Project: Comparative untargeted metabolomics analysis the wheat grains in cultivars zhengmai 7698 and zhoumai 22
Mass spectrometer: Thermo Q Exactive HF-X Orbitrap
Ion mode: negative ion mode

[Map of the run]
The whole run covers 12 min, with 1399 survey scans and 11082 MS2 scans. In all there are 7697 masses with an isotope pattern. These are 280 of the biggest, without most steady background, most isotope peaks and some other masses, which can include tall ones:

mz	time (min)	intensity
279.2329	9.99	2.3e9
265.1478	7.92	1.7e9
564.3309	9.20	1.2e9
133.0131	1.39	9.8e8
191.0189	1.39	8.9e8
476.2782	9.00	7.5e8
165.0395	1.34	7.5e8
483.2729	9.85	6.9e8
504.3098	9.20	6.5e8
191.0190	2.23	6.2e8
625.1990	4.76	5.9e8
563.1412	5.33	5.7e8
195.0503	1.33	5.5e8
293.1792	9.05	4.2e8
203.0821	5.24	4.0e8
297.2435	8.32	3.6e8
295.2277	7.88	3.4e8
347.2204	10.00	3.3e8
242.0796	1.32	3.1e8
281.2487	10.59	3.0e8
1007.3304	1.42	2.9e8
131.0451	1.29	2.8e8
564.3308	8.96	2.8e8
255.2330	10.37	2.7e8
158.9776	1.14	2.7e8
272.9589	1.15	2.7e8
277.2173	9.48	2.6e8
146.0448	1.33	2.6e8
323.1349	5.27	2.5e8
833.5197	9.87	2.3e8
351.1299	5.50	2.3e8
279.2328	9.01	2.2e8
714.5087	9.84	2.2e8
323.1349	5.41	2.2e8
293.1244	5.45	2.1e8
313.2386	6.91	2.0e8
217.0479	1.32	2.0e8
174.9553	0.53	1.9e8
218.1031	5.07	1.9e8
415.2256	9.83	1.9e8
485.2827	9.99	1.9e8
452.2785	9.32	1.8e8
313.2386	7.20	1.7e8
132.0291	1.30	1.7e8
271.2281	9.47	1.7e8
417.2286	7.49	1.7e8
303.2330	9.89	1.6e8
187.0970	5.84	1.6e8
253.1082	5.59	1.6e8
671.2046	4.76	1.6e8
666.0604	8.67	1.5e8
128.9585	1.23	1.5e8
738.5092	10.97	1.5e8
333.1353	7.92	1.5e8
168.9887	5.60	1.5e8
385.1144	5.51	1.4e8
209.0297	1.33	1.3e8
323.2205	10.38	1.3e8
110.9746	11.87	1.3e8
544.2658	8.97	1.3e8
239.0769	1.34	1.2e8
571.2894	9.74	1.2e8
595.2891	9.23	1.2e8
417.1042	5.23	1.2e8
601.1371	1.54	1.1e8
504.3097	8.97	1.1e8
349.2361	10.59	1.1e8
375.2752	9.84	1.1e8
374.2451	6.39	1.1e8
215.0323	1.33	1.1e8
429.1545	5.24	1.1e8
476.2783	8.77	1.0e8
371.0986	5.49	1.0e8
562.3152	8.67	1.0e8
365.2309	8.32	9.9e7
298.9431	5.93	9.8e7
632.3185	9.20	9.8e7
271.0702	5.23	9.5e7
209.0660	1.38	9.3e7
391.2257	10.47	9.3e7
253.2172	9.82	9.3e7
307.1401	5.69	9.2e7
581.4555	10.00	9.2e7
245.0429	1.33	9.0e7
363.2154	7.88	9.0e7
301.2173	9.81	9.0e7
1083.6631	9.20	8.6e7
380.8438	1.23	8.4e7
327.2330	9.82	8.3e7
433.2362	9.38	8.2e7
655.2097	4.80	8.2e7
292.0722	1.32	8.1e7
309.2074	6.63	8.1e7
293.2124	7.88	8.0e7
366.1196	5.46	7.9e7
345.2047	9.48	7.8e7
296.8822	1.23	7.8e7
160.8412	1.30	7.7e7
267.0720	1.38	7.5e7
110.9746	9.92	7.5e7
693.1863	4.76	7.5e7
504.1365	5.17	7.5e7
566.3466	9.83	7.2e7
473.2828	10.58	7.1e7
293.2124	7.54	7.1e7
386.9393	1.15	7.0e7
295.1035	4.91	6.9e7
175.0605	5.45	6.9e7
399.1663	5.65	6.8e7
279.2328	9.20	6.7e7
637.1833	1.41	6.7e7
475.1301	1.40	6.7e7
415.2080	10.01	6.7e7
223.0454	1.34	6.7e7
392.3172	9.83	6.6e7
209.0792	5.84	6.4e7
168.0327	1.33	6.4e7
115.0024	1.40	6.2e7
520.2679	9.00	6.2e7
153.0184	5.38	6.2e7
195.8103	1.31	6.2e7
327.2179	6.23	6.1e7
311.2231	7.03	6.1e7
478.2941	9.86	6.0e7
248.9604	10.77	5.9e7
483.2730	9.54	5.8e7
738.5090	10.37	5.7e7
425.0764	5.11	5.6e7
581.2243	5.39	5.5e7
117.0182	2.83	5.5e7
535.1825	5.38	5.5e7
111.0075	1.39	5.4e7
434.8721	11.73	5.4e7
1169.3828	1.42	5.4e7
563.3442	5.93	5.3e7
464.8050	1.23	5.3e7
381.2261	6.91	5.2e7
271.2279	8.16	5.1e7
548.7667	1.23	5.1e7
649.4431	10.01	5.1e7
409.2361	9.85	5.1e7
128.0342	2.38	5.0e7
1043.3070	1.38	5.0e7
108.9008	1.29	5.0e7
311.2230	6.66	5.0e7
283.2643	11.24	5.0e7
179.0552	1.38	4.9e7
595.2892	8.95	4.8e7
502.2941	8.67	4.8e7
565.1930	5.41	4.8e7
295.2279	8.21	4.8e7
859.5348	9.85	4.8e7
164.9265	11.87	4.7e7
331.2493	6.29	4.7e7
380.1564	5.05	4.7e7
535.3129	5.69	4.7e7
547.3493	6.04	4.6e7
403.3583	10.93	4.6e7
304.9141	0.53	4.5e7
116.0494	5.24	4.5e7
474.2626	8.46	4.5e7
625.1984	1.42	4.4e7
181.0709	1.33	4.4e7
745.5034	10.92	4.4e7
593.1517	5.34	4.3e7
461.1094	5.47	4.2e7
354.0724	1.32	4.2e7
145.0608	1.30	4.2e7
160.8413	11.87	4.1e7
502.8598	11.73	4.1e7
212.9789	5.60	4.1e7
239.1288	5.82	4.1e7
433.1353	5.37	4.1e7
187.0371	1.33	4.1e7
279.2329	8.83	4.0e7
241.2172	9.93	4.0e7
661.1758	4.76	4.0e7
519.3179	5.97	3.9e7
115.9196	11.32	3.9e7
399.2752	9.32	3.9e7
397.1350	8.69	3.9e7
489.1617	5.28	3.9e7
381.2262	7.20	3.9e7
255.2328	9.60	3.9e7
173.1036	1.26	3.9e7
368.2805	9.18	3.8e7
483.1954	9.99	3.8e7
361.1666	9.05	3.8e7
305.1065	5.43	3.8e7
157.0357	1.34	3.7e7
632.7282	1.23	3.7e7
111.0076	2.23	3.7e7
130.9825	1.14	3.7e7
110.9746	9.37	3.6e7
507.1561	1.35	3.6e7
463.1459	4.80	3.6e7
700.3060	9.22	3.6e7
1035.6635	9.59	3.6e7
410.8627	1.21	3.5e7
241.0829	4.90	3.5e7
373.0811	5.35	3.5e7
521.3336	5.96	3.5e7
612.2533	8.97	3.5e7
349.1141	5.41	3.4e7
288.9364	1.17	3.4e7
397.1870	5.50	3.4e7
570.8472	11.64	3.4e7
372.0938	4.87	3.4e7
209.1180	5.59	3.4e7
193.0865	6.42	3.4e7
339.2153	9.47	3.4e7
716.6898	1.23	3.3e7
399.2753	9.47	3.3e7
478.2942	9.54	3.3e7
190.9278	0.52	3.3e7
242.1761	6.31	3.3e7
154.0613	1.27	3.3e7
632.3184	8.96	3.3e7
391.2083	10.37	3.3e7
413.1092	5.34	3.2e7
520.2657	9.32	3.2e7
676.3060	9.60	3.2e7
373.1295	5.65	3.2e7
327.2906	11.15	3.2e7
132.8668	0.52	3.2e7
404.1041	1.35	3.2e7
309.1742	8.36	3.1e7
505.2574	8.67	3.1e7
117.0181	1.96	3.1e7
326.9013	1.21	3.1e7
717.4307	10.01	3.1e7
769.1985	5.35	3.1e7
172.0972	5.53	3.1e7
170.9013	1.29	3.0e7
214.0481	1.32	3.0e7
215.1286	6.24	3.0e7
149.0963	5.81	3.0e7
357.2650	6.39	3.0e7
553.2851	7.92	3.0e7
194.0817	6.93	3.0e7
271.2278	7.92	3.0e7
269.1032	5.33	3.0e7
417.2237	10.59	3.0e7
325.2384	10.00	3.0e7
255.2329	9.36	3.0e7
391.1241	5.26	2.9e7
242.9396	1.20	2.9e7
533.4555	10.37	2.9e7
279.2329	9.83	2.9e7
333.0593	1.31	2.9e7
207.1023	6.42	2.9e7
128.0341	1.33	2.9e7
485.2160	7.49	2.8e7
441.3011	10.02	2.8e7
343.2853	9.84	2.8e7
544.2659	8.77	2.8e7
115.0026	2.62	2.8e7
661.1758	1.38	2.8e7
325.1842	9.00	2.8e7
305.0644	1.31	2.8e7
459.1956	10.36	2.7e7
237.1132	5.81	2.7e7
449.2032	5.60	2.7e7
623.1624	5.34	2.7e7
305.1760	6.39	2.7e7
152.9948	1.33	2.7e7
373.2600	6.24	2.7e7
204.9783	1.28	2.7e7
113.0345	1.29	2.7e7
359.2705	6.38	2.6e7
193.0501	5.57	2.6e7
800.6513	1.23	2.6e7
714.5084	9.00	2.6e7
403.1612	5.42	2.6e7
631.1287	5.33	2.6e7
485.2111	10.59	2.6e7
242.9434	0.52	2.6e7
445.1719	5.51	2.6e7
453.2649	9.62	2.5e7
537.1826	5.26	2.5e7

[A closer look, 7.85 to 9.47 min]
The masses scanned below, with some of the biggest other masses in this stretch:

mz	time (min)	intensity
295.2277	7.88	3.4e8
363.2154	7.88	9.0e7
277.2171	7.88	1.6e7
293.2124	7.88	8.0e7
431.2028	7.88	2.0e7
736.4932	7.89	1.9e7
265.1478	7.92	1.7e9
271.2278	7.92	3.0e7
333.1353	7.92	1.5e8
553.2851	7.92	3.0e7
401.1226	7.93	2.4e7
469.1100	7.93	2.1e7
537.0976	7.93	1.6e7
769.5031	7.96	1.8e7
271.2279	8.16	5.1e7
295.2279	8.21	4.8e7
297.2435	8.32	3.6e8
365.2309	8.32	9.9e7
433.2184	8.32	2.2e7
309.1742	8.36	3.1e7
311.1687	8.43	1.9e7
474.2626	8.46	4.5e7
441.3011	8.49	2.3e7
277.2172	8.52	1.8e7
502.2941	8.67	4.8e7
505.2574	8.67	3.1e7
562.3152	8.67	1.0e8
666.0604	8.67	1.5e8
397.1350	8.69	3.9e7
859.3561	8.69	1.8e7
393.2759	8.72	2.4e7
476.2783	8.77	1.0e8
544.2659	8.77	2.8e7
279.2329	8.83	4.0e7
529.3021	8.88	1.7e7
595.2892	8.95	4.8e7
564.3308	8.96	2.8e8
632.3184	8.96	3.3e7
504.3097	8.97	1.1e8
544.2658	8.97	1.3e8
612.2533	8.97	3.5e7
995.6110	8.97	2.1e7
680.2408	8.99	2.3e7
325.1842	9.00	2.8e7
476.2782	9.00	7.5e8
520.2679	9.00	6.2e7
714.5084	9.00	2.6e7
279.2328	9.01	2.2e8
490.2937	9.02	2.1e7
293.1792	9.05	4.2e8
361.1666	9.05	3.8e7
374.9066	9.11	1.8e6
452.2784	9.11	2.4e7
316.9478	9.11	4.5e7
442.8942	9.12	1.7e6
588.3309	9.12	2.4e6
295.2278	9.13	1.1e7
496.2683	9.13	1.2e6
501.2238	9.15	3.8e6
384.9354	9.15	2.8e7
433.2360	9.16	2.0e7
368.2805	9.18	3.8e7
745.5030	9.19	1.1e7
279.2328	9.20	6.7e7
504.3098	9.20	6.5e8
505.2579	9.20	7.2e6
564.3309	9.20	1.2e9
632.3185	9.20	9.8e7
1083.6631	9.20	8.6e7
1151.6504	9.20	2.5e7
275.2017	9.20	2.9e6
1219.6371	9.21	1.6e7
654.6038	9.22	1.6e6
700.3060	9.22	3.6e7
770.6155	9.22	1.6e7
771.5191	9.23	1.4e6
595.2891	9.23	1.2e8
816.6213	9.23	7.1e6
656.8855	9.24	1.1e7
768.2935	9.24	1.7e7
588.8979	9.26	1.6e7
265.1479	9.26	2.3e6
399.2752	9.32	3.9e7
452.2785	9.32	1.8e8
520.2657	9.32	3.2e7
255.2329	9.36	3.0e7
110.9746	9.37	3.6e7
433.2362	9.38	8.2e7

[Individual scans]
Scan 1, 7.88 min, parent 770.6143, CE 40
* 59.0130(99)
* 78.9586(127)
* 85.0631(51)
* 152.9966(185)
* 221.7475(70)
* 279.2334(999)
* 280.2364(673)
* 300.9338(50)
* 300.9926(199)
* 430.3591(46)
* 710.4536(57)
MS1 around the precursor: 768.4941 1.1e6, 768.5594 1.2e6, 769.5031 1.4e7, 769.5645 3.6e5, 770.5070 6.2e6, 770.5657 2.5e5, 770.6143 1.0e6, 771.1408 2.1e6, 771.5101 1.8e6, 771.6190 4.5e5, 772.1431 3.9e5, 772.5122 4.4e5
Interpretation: Tentative composition C44H84NO9-. This scan alone may not settle the call. Some main peaks are unassigned, so the spectrum may be mixed. The spectrum may be mixed.

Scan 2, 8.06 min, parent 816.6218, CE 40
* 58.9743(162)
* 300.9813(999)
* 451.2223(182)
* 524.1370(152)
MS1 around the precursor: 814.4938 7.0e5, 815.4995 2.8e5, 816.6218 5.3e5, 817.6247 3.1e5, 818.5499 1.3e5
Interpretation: Tentative composition C45H86NO11-. Another ion of the same compound would help confirm this.

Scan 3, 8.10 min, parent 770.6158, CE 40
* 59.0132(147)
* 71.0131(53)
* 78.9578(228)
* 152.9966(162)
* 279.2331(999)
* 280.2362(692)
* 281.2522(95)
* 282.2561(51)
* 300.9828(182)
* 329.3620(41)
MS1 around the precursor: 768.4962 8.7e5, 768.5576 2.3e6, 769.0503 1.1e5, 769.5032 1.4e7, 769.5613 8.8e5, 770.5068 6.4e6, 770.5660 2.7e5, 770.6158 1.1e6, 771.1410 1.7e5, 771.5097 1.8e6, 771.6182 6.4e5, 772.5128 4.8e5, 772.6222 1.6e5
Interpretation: Tentative composition C44H84NO9-. Some main peaks are unassigned, so the spectrum may be mixed. The spectrum may be mixed.

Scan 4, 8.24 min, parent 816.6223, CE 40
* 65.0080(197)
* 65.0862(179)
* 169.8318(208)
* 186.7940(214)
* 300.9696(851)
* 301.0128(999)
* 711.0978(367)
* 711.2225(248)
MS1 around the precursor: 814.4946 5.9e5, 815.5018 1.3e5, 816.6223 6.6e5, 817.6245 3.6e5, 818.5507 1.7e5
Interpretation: Tentative composition C45H86NO11-. Another ion of the same compound would help confirm this.

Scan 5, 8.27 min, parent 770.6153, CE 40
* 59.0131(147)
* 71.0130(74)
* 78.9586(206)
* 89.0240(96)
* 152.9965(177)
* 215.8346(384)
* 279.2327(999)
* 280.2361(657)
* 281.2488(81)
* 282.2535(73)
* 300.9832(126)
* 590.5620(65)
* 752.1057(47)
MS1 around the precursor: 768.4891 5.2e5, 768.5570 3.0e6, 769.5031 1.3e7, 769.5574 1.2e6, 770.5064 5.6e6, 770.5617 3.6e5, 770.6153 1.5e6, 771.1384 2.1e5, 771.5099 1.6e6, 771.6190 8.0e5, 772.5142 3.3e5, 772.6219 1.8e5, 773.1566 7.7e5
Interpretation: Tentative composition C44H84NO9-. This scan alone may not settle the call. Some main peaks are unassigned, so the spectrum may be mixed. The spectrum may be mixed.

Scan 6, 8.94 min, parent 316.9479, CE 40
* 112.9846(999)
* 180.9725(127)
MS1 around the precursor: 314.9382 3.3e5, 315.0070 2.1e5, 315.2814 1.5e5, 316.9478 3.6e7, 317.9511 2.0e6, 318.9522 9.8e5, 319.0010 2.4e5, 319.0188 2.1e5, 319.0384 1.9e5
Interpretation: Probably not a sample metabolite as such: salt cluster ion, C5HO6F6Na2-. (p = 0.95)

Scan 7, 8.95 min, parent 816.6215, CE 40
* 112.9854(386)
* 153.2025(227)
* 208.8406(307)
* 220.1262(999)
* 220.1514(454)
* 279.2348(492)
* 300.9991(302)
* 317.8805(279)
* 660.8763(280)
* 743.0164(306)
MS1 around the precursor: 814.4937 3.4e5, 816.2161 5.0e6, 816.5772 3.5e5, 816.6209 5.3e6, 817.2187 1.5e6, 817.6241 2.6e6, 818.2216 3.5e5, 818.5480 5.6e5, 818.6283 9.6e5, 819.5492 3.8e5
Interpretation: Tentative composition C45H86NO11-. Another ion of the same compound would help confirm this. Some main peaks are unassigned, so the spectrum may be mixed. The spectrum may be mixed.

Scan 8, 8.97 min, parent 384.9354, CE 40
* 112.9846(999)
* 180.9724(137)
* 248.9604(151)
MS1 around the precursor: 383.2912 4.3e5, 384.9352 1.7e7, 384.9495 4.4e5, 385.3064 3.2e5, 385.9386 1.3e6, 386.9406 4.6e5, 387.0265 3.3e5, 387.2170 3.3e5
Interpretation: Probably not a sample metabolite as such: salt cluster ion, C6O6F9Na2-. (p = 0.96)

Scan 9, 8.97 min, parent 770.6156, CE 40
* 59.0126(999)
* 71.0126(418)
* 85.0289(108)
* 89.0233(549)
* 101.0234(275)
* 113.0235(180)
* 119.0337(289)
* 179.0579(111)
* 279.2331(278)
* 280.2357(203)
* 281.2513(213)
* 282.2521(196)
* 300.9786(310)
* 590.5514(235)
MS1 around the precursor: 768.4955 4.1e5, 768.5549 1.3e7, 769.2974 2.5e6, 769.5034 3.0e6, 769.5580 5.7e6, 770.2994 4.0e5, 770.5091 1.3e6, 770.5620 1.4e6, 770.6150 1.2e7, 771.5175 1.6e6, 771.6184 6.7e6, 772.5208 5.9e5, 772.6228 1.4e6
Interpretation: Likely the lipid HexCer 38:1;O3 (C44H85NO9, [M-H]-). This scan alone may not settle the call. (p = 0.74)

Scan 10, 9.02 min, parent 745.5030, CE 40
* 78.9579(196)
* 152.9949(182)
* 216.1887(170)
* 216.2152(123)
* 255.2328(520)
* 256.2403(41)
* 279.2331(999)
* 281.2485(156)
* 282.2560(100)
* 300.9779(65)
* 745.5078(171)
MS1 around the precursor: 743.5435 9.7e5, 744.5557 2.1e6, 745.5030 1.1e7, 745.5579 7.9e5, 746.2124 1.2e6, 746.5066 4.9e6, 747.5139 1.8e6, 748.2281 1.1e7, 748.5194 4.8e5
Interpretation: [M-H]- of PG 16:0_18:2, C40H75O10P (rule-based lipid annotation).

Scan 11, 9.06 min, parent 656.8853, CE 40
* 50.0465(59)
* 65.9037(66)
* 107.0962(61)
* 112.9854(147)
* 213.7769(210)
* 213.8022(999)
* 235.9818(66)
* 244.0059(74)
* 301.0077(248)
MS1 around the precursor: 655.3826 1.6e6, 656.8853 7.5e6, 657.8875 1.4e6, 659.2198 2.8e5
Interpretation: Likely inorganic or metal-containing ion. (p = 0.80)

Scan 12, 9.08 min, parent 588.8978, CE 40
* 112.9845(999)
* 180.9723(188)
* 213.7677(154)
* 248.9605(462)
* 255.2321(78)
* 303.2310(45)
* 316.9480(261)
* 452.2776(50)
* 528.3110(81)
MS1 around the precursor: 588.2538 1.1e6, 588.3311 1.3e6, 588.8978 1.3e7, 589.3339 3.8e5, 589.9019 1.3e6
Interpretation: Likely inorganic or metal-containing ion. (p = 0.80)

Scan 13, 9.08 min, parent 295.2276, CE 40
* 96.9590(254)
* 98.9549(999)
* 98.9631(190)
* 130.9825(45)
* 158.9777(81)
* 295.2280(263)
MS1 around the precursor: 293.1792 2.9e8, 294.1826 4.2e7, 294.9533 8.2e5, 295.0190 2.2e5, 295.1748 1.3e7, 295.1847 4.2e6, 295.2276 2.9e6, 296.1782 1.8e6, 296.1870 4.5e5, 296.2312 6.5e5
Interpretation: Tentative composition C18H31O3-. The call may need more than this one scan. The spectrum may be mixed.

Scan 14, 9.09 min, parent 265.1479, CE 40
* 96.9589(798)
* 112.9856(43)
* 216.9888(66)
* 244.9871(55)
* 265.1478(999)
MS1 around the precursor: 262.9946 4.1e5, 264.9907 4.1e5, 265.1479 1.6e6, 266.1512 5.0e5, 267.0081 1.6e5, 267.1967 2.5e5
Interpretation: Likely Dodecyl sulfate, CCCCCCCCCCCCOS(=O)(=O)O or a close isomer (C12H26O4S, [M-H]-). (p = 0.89) Likely class: Organic sulfuric acids and derivatives.

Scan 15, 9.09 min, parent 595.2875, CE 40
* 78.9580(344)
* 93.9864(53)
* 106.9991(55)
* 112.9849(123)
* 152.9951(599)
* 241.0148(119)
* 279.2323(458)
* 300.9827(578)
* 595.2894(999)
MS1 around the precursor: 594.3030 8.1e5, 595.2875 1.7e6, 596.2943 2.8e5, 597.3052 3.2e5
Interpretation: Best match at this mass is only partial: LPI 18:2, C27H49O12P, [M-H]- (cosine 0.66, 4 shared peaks).

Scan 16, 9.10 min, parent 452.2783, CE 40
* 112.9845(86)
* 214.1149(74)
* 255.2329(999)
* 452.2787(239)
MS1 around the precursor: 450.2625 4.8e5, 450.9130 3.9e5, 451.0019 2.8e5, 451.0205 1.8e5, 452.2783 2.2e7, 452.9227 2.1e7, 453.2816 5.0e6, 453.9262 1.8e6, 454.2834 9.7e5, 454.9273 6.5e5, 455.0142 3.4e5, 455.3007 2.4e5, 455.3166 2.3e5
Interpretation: lysophosphatidylethanolamine; LPE 16:0; C21H44NO7P; [M-H]-.

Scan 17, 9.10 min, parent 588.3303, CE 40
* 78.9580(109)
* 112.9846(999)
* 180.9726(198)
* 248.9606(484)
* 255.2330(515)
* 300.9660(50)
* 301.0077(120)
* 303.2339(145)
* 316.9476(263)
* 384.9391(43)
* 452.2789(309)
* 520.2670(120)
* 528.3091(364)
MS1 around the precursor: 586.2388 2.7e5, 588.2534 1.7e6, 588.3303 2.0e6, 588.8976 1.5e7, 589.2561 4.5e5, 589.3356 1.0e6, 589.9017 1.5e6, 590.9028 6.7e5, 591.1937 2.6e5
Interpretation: Tentative composition C29H51NO9P-. The call may need more than this one scan. The spectrum may be mixed.

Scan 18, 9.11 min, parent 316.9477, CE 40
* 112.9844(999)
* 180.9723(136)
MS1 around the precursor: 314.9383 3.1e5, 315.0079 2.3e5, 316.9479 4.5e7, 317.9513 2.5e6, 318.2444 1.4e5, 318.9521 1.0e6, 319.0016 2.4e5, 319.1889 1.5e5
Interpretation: Probably not a sample metabolite as such: salt cluster ion, C5HO6F6Na2-. (p = 0.95)

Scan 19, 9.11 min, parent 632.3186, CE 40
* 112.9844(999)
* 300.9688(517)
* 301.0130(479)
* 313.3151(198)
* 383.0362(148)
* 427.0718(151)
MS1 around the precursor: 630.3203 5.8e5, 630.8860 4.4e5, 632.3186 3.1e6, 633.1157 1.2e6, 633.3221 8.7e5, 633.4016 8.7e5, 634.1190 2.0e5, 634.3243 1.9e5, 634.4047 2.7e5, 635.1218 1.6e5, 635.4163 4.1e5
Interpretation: Composition C28H52NNaO11P-; not identified further. Another ion of the same compound would help confirm this.

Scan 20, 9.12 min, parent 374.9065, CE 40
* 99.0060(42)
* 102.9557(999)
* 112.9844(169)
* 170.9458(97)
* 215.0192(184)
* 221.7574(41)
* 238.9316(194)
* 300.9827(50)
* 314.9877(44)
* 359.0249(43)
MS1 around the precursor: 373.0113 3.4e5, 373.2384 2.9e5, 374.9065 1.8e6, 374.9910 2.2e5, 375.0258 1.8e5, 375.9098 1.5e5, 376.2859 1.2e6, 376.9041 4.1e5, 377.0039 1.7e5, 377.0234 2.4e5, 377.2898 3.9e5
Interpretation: Probably not a sample metabolite as such: salt cluster ion, C5H5O10ClNa5-. This scan alone may not settle the call. (p = 0.95)

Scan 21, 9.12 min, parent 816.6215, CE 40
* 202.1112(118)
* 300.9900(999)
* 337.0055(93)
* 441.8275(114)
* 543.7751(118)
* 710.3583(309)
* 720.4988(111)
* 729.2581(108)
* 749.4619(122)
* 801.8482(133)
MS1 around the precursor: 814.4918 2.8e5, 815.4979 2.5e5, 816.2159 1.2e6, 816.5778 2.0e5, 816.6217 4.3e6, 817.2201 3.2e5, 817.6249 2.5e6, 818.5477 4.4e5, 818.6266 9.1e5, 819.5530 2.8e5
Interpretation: Appears at about the same time as scan 9, and together they fit one molecule, C44H85NO9, as [M-H]- there and [M+HCOO]- here. That would make the ion C45H86NO11-.

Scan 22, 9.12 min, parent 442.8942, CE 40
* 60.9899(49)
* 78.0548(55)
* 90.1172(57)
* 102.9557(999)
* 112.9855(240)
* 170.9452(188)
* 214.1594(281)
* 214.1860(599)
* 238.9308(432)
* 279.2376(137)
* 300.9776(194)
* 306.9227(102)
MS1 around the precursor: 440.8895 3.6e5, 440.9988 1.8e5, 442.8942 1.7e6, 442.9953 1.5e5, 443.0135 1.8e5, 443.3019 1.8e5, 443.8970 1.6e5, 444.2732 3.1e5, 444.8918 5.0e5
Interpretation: Likely inorganic or metal-containing ion. (p = 0.80)

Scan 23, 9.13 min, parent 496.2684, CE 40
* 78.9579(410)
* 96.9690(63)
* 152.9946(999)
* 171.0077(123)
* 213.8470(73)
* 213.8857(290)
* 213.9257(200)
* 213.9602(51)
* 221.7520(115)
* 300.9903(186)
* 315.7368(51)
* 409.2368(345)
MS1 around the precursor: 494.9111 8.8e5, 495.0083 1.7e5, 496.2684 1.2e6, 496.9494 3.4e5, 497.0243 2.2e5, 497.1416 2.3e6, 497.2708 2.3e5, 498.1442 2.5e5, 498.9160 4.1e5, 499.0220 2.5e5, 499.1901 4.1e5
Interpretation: Composition C22H43NO9P-; not identified further. (p = 1.00)

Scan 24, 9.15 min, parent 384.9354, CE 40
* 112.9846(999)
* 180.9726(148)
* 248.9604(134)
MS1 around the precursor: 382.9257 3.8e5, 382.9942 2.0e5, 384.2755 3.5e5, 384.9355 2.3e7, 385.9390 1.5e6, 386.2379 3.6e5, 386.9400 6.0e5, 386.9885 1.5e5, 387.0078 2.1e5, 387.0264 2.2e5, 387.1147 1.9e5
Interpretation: Probably not a sample metabolite as such: salt cluster ion, C6O6F9Na2-. (p = 0.96)

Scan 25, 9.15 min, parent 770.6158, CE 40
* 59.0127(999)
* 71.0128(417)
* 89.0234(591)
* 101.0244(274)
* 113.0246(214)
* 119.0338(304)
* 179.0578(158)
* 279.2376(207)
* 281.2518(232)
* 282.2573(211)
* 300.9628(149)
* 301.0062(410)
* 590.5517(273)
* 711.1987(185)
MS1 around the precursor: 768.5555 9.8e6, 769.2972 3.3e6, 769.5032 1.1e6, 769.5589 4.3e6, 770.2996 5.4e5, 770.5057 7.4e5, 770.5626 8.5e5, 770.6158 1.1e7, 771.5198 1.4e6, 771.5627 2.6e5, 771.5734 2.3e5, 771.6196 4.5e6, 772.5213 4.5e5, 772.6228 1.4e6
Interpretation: Likely the lipid HexCer 38:1;O3 (C44H85NO9, [M-H]-). This scan alone may not settle the call. (p = 0.74)

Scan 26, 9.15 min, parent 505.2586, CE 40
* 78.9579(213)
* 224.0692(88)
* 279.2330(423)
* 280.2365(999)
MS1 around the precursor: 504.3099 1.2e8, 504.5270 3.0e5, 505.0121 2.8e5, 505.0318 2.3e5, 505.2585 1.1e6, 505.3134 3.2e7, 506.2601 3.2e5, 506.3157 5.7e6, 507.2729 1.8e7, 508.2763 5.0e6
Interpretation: Tentative composition C24H42O9P-. The spectrum may be mixed.

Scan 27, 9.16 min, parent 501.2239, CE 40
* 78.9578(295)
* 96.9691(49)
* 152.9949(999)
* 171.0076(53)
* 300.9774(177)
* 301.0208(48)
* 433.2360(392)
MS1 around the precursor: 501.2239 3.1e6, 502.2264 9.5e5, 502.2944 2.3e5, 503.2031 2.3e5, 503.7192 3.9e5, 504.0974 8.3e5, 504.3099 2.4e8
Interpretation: A weak lead: LPA 18:2, C21H39O7P, [M-H+HCOONa]-. Another ion of the same compound would help confirm this. (p = 0.56)

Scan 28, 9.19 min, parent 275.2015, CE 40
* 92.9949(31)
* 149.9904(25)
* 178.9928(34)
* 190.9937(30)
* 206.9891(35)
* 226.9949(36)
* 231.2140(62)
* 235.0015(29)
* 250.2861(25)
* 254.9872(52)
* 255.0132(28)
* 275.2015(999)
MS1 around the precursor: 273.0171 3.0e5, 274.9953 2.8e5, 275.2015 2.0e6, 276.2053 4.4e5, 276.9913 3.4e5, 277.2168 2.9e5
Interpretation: Tentative composition C18H27O2-.

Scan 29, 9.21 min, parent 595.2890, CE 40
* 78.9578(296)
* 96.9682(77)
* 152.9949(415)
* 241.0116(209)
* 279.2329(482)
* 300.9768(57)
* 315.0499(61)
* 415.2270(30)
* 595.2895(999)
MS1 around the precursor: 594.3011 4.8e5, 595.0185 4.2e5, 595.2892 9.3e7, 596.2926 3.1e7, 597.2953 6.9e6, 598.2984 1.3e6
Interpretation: Fragments are those of a lysophosphatidylinositol. Mass fits LPI 18:2, C27H49O12P, as [M-H]-.

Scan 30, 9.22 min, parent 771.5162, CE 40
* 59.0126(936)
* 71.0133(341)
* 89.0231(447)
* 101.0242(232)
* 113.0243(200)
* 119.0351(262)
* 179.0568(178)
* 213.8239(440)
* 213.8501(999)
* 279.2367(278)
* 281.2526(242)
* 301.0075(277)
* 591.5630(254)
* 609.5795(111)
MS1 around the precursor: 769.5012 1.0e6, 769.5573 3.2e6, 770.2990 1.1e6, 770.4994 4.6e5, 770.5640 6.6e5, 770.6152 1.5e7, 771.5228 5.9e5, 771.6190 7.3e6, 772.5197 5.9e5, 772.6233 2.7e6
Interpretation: Unassigned. The spectrum may be mixed.

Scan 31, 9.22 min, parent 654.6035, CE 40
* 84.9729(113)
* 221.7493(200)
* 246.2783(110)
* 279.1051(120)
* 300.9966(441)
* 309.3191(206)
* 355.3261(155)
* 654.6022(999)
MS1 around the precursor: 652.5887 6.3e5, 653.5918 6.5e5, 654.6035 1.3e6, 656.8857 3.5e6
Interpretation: Tentative composition C40H80NO5-.

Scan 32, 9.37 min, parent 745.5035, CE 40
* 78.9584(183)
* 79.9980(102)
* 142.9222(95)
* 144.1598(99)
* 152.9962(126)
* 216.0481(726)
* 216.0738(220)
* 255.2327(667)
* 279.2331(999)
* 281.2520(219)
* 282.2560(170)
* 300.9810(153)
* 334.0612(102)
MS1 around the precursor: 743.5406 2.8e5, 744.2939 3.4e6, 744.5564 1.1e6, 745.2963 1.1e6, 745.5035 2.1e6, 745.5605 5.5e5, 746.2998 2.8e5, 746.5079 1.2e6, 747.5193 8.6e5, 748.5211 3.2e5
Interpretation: Lipid: PG 16:0_18:2 (C40H75O10P, [M-H]-).

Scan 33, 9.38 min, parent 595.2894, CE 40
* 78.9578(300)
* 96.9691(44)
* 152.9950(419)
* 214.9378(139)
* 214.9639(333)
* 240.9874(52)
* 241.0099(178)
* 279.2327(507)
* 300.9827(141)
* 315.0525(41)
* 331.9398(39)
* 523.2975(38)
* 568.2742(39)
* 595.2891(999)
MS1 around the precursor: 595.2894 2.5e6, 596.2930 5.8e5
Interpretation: Fragments are those of a lysophosphatidylinositol. Mass fits LPI 18:2, C27H49O12P, as [M-H]-. Double-bond position and branching are not determined.

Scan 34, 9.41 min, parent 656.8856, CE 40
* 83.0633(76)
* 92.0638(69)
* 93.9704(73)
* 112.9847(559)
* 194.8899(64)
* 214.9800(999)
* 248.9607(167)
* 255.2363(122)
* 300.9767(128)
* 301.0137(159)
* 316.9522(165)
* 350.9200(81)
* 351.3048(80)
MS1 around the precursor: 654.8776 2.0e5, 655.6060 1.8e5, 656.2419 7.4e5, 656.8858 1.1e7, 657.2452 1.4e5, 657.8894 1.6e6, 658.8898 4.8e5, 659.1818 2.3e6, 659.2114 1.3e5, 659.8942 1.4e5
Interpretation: Likely inorganic or metal-containing ion. (p = 0.65)

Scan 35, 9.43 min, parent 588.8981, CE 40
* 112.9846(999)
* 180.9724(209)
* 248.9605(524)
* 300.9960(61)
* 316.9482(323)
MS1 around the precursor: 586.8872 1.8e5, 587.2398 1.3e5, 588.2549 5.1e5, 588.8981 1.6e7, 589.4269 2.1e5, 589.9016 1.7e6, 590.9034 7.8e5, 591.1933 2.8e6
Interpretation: Likely inorganic or metal-containing ion. (p = 0.80)

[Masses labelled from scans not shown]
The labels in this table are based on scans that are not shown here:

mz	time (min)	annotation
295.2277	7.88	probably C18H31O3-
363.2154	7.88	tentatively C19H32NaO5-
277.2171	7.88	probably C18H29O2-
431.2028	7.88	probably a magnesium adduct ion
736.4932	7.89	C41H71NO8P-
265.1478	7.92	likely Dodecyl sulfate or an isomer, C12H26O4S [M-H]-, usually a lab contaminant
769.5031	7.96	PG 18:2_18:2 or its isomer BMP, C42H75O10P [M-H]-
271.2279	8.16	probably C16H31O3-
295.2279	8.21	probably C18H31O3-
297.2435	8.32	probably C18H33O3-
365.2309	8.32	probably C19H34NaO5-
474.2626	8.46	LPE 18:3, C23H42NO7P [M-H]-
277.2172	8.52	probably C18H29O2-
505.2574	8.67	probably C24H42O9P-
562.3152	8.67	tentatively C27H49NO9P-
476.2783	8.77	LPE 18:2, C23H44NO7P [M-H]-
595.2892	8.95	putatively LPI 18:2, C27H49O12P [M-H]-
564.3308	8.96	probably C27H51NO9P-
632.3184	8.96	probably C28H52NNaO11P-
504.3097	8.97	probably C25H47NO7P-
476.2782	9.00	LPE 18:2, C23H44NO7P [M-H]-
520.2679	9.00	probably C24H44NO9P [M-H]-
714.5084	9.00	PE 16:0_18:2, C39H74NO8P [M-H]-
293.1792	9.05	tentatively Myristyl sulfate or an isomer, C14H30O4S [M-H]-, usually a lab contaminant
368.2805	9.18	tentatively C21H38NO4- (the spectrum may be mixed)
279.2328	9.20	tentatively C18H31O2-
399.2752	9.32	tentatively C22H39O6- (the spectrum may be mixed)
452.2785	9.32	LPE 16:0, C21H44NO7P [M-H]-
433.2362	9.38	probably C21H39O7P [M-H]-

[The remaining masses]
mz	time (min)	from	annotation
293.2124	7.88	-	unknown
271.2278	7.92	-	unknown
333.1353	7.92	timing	probably [M-H+HCOONa]- of the molecule that gives 265.1478 (likely Dodecyl sulfate or an isomer), usually a lab contaminant
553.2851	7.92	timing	probably [2M+Na-2H]- of the molecule that gives 265.1478 (likely Dodecyl sulfate or an isomer), usually a lab contaminant
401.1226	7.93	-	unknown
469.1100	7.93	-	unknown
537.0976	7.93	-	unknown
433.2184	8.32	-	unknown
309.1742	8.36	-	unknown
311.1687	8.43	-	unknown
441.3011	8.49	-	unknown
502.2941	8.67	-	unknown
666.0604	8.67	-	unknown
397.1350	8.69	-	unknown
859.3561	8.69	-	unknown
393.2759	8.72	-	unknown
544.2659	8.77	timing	probably [M-H+HCOONa]- of the molecule that gives 476.2783 (LPE 18:2)
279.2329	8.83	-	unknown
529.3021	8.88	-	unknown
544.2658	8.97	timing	probably [M-H+HCOONa]- of the molecule that gives 476.2782 (LPE 18:2)
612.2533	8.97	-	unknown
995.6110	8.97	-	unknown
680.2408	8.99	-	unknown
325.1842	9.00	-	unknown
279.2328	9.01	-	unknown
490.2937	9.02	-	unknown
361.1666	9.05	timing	probably [M-H+HCOONa]- of the molecule that gives 293.1792 (tentatively Myristyl sulfate or an isomer), usually a lab contaminant
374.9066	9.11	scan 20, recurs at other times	probably a salt cluster ion (perhaps background, or a peak's tail)
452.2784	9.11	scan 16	LPE 16:0, C21H44NO7P [M-H]-
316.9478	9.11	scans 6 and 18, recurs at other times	probably a salt cluster ion (perhaps background, or a peak's tail)
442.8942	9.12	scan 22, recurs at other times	probably an inorganic or metal-containing ion (perhaps background, or a peak's tail)
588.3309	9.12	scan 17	tentatively C29H51NO9P- (the spectrum may be mixed)
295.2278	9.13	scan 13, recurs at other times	tentatively C18H31O3- (the spectrum may be mixed) (perhaps background, or a peak's tail)
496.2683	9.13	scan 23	C22H43NO9P-
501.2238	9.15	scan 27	tentatively LPA 18:2, C21H39O7P [M-H+HCOONa]-
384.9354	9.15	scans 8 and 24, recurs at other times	probably a salt cluster ion (perhaps background, or a peak's tail)
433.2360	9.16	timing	probably [M-H]- of the molecule that gives 501.2238 (tentatively LPA 18:2)
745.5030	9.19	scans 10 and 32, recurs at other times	PG 16:0_18:2 or its isomer BMP, C40H75O10P [M-H]- (perhaps background, or a peak's tail)
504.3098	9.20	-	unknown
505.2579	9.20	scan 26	tentatively C24H42O9P- (the spectrum may be mixed)
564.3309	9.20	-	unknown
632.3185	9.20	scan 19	probably C28H52NNaO11P-
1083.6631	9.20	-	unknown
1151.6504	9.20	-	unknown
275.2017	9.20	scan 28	tentatively C18H27O2-
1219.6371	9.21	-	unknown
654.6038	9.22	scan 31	tentatively C40H80NO5-
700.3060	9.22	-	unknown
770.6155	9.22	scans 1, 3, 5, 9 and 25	likely HexCer 38:1;O3, C44H85NO9 [M-H]-
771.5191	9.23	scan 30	unknown
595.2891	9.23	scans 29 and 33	LPI 18:2, C27H49O12P [M-H]-
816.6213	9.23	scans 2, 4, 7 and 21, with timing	probably [M+HCOO]- of the molecule that gives 770.6155 (likely HexCer 38:1;O3)
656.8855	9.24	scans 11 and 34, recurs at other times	probably an inorganic or metal-containing ion (perhaps background, or a peak's tail)
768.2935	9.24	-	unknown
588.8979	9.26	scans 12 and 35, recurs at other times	probably an inorganic or metal-containing ion (perhaps background, or a peak's tail)
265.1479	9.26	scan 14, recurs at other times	likely Dodecyl sulfate or an isomer, C12H26O4S [M-H]-, usually a lab contaminant (perhaps background, or a peak's tail)
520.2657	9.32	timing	probably [M-H+HCOONa]- of the molecule that gives 452.2785 (LPE 16:0)
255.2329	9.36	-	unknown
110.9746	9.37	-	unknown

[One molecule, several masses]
- At 7.92 min, 3 masses probably come from one molecule, likely Dodecyl sulfate or an isomer (C12H26O4S), usually a lab contaminant: 265.1478 [M-H]-, 333.1353 [M-H+HCOONa]- and 553.2851 [2M+Na-2H]-.
- At 8.77 min, 2 masses probably come from one molecule, LPE 18:2 (C23H44NO7P): 476.2783 [M-H]- and 544.2659 [M-H+HCOONa]-.
- At 9.00 min, 2 masses probably come from one molecule, LPE 18:2 (C23H44NO7P): 476.2782 [M-H]- and 544.2658 [M-H+HCOONa]-.
- At 9.05 min, 2 masses probably come from one molecule, tentatively Myristyl sulfate or an isomer (C14H30O4S), usually a lab contaminant: 293.1792 [M-H]- and 361.1666 [M-H+HCOONa]-.
- At 9.15 min, 2 masses probably come from one molecule, tentatively LPA 18:2 (C21H39O7P): 501.2238 [M-H+HCOONa]- and 433.2360 [M-H]-.
- At 9.22 min, 2 masses probably come from one molecule, likely HexCer 38:1;O3 (C44H85NO9): 770.6155 [M-H]- and 816.6213 [M+HCOO]-.
- At 9.32 min, 2 masses probably come from one molecule, LPE 16:0 (C21H44NO7P): 452.2785 [M-H]- and 520.2657 [M-H+HCOONa]-.